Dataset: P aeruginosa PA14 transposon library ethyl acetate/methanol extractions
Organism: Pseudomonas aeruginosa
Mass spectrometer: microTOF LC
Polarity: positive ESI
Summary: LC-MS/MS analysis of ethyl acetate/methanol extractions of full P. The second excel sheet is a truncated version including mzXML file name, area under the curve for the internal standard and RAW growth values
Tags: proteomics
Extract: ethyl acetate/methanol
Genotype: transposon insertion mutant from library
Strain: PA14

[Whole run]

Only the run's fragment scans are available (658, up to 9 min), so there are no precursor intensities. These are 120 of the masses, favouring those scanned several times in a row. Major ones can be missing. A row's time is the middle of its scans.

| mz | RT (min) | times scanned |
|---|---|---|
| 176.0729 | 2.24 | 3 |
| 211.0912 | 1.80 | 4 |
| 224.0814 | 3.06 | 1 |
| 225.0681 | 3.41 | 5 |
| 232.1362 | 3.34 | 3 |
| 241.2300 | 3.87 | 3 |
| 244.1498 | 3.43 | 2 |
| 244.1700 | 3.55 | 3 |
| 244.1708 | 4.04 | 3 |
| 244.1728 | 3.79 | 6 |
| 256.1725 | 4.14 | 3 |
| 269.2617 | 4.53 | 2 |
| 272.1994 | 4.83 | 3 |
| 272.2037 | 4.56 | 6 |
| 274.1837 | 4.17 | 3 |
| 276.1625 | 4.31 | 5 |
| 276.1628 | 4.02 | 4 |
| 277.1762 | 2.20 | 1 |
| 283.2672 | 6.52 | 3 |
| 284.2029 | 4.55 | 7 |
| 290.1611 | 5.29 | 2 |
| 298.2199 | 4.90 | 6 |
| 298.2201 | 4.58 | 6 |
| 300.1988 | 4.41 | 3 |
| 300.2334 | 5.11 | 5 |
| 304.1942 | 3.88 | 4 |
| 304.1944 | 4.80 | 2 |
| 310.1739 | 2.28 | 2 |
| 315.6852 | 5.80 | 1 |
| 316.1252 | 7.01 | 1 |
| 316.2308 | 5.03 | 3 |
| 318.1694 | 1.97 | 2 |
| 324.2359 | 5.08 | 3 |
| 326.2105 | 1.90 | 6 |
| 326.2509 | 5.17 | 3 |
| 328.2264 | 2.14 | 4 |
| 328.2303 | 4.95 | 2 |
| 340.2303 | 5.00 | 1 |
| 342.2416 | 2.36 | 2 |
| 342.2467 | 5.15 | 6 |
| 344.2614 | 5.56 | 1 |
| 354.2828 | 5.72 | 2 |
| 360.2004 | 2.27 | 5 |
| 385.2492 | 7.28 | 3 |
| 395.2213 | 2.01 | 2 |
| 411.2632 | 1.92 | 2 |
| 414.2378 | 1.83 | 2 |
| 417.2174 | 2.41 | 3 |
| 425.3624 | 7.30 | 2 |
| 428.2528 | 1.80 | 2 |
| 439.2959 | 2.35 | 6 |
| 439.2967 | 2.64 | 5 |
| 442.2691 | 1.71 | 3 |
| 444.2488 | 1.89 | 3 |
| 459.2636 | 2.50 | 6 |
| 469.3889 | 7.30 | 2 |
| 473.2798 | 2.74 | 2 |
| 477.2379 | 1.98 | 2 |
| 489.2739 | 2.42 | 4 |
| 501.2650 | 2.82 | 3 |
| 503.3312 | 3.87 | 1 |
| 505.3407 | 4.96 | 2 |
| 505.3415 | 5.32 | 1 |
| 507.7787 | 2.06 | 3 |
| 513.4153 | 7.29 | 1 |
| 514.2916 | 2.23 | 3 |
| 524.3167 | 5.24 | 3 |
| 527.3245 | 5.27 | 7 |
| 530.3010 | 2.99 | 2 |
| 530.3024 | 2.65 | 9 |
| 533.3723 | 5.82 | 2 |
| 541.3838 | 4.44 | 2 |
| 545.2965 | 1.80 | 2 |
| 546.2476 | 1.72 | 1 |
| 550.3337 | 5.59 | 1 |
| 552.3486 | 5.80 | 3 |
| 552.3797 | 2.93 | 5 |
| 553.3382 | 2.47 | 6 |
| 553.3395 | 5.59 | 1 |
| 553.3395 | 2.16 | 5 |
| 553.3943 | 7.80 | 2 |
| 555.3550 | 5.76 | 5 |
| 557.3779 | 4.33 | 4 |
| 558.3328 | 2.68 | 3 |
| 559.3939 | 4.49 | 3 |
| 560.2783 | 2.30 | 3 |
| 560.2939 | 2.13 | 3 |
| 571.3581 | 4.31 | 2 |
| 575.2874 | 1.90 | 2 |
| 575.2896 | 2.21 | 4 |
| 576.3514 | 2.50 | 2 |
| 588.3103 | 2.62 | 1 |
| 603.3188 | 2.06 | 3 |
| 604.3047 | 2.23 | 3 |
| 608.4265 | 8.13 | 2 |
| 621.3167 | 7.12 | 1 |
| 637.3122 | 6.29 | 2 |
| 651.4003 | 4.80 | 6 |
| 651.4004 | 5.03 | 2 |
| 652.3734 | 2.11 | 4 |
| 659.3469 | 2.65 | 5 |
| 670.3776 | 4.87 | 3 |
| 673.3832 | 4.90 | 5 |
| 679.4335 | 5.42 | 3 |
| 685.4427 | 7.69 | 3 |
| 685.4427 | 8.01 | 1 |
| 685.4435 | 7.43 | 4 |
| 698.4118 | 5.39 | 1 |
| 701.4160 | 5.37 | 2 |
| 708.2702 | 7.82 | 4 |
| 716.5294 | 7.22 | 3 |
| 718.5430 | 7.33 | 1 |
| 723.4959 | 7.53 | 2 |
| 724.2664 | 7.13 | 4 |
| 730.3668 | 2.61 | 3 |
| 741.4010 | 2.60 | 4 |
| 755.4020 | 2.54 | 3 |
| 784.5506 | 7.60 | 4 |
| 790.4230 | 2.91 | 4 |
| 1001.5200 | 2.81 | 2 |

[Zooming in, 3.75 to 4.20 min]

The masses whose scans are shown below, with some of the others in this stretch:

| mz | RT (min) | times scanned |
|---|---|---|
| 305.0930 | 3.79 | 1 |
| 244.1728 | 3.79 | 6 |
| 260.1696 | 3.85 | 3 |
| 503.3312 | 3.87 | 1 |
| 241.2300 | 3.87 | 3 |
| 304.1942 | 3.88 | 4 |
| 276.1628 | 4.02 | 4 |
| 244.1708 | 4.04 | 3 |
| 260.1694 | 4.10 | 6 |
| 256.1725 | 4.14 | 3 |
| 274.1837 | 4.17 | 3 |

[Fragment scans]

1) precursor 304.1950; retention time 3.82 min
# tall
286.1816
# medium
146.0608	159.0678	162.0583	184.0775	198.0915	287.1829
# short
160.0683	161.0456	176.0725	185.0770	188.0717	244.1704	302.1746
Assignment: Tentative composition C18H26NO3+. This scan alone may not settle the call. Estimated probability 0.80.
Peak formulas, by exact mass: 286.1816: C18H24NO2+ | 244.1704: C16H22NO+ | 188.0717: C11H10NO2+ | 176.0725: C10H10NO2+ | 146.0608: C9H8NO+

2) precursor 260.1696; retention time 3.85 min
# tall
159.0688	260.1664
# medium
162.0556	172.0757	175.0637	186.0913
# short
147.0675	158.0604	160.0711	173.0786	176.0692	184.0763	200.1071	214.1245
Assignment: Reads as calcium adduct ion (CaC15H26N+). Estimated probability 0.70.

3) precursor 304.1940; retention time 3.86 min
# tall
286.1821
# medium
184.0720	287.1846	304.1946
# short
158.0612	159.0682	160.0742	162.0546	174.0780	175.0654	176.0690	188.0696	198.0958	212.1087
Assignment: Tentative composition C18H26NO3+. This scan alone may not settle the call. Estimated probability 0.78.
Peak formulas, by exact mass: 286.1821: C18H24NO2+ | 188.0696: C11H10NO2+ | 176.0690: C10H10NO2+ | 162.0546: C9H8NO2+ | 160.0742: C10H10NO+ | 158.0612: C10H8NO+

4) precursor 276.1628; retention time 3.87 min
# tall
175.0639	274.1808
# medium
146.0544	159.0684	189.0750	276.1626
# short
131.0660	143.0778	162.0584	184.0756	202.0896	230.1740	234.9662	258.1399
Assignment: Tentative composition C16H22NO3+. This scan alone may not settle the call. Much of the strong signal is not assigned to this ion.

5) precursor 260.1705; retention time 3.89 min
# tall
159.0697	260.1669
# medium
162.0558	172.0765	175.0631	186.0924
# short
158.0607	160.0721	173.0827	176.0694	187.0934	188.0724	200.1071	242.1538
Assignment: Reads as calcium adduct ion (CaC15H26N+). Estimated probability 0.70.

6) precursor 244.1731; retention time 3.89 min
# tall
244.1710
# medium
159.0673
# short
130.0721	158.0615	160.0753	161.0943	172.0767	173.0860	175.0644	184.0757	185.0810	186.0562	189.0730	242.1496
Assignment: Tentative composition C16H22NO+. This scan alone may not settle the call. Estimated probability 0.68.
Peak formulas, by exact mass: 244.1710: C16H22NO+ precursor | 172.0767: C11H10NO+ | 160.0753: C10H10NO+ | 158.0615: C10H8NO+
Possible structures for C16H21NO [M+H]+ (probability): HHQ, CCCCCCCc1cc(=O)c2ccccc2[nH]1, p=0.10 | 2-(5-methylhexyl)-1H-quinolin-4-one, CC(C)CCCCc1cc(=O)c2ccccc2[nH]1, p=0.04 | other, p=0.86

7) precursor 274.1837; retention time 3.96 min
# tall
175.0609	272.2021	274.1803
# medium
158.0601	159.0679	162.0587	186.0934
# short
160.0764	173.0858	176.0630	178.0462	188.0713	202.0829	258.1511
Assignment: Tentative composition C17H24NO2+. This scan alone may not settle the call.

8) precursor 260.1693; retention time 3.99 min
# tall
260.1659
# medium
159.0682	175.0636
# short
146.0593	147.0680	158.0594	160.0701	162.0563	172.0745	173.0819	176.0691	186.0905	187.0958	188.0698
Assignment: Reads as calcium adduct ion (CaC15H26N+). Estimated probability 0.70.

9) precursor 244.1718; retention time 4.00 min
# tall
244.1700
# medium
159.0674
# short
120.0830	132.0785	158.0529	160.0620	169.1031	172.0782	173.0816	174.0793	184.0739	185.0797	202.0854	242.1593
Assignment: C16H22NO+; most likely C16H21NO as [M+H]+. No structure assigned. Estimated probability 0.80.
Peak formulas, by exact mass: 244.1700: C16H22NO+ precursor | 169.1031: C13H13+
Possible structures for C16H21NO [M+H]+ (probability): HHQ, CCCCCCCc1cc(=O)c2ccccc2[nH]1, p=0.10 | other, p=0.90

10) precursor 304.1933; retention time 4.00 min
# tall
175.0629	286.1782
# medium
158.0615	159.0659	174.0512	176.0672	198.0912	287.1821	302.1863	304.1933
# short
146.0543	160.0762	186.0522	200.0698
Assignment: Tentative composition C18H26NO3+.

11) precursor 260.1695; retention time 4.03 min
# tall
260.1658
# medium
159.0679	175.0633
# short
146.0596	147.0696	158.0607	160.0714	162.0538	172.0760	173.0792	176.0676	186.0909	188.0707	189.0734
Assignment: Reads as calcium adduct ion (CaC15H26N+). Estimated probability 0.70.

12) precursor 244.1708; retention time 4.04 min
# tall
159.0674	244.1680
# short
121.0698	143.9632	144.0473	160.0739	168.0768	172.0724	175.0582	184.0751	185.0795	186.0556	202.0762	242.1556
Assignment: Likely HHQ, CCCCCCCc1cc(=O)c2ccccc2[nH]1 (C16H21NO, [M+H]+). Estimated probability 0.77. Class: Quinolines and derivatives. This scan alone may not settle the call.
Peak formulas, by exact mass: 244.1680: C16H22NO+ precursor | 160.0739: C10H10NO+ from *Cc1cc(=O)c2ccccc2[nH]1
Possible structures for C16H21NO [M+H]+ (probability): HHQ, CCCCCCCc1cc(=O)c2ccccc2[nH]1, p=0.77 | other, p=0.23

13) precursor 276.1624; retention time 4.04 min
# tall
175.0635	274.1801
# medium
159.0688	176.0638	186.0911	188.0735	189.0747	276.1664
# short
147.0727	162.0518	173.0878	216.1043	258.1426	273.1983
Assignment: C16H22NO3+; most likely C16H21NO3 as [M+H]+. No structure assigned. Estimated probability 0.90. Class: Quinolines and derivatives.
Peak formulas, by exact mass: 216.1043: C13H14NO2+ | 186.0911: C12H12NO+
Possible structures for C16H21NO3 [M+H]+ (probability): 2-heptyl-1,3-dihydroxyquinolin-4-one, CCCCCCCc1c(O)c(=O)c2ccccc2n1O, p=0.10 | 3-hydroxy-2-(7-hydroxyheptyl)-1H-quinolin-4-one, OCCCCCCCc1nc2ccccc2c(O)c1O (in silico), p=0.09 | O=c1cc(CCCCCCCO)[nH]c2c(O)cccc12 (in silico), p=0.03 | other, p=0.78

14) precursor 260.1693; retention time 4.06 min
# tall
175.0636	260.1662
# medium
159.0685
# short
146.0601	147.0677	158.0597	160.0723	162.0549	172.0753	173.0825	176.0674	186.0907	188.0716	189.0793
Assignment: Reads as calcium adduct ion (CaC15H26N+). Estimated probability 0.82.

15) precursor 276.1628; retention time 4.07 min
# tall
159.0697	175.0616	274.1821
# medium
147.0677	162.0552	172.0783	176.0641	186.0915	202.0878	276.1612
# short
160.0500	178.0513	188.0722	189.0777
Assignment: C16H22NO3+; most likely C16H21NO3 as [M+H]+. No structure assigned. This scan alone may not settle the call. Estimated probability 0.73.
Peak formulas, by exact mass: 276.1612: C16H22NO3+ precursor | 202.0878: C12H12NO2+ | 188.0722: C11H10NO2+ | 186.0915: C12H12NO+ | 178.0513: C9H8NO3+ | 162.0552: C9H8NO2+
Possible structures (probability): 2-heptyl-1,3-dihydroxyquinolin-4-one, CCCCCCCc1c(O)c(=O)c2ccccc2n1O as [M+H]+, p=0.10 | 1-hydroxy-2-(7-hydroxyheptyl)quinolin-1-ium-4-ol, OCCCCCCCc1cc(O)c2ccccc2[n+]1O as [M+H]+, p=0.08 | 3-hydroxy-2-(7-hydroxyheptyl)-1H-quinolin-4-one, OCCCCCCCc1nc2ccccc2c(O)c1O as [M+H]+ (in silico), p=0.08 | other, p=0.74

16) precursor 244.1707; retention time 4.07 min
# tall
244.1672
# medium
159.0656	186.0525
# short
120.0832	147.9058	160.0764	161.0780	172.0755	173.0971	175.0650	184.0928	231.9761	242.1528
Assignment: Likely HHQ, CCCCCCCc1cc(=O)c2ccccc2[nH]1 (C16H21NO, [M+H]+).

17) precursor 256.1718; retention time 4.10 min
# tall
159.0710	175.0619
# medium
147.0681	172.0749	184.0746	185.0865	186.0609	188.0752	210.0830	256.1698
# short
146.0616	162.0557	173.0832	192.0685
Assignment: Reads as calcium adduct ion (CaC13H28O2+). Estimated probability 0.65.

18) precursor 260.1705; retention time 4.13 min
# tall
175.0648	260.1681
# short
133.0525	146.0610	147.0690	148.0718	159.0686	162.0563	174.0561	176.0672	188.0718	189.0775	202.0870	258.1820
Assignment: Reads as calcium adduct ion (CaC15H26N+). This scan alone may not settle the call. Estimated probability 0.81.

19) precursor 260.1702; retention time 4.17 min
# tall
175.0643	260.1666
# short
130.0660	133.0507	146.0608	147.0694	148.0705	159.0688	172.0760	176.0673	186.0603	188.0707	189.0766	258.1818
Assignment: Reads as calcium adduct ion (CaC15H26N+). This scan alone may not settle the call. Estimated probability 0.74.

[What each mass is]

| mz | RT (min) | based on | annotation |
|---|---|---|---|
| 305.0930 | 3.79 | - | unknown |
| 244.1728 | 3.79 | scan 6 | tentatively C16H22NO+ |
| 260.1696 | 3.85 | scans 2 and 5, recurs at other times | probably a calcium adduct ion (perhaps background, or a peak's tail) |
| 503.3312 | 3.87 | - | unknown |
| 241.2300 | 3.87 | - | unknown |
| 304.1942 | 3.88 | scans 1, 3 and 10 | tentatively C18H26NO3+ |
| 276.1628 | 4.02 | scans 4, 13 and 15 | probably C16H21NO3 [M+H]+ |
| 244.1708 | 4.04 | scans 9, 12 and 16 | likely HHQ, C16H21NO [M+H]+ |
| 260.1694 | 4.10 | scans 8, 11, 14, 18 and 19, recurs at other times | probably a calcium adduct ion (perhaps background, or a peak's tail) |
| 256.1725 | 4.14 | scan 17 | probably a calcium adduct ion |
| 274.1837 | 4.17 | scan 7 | tentatively C17H24NO2+ |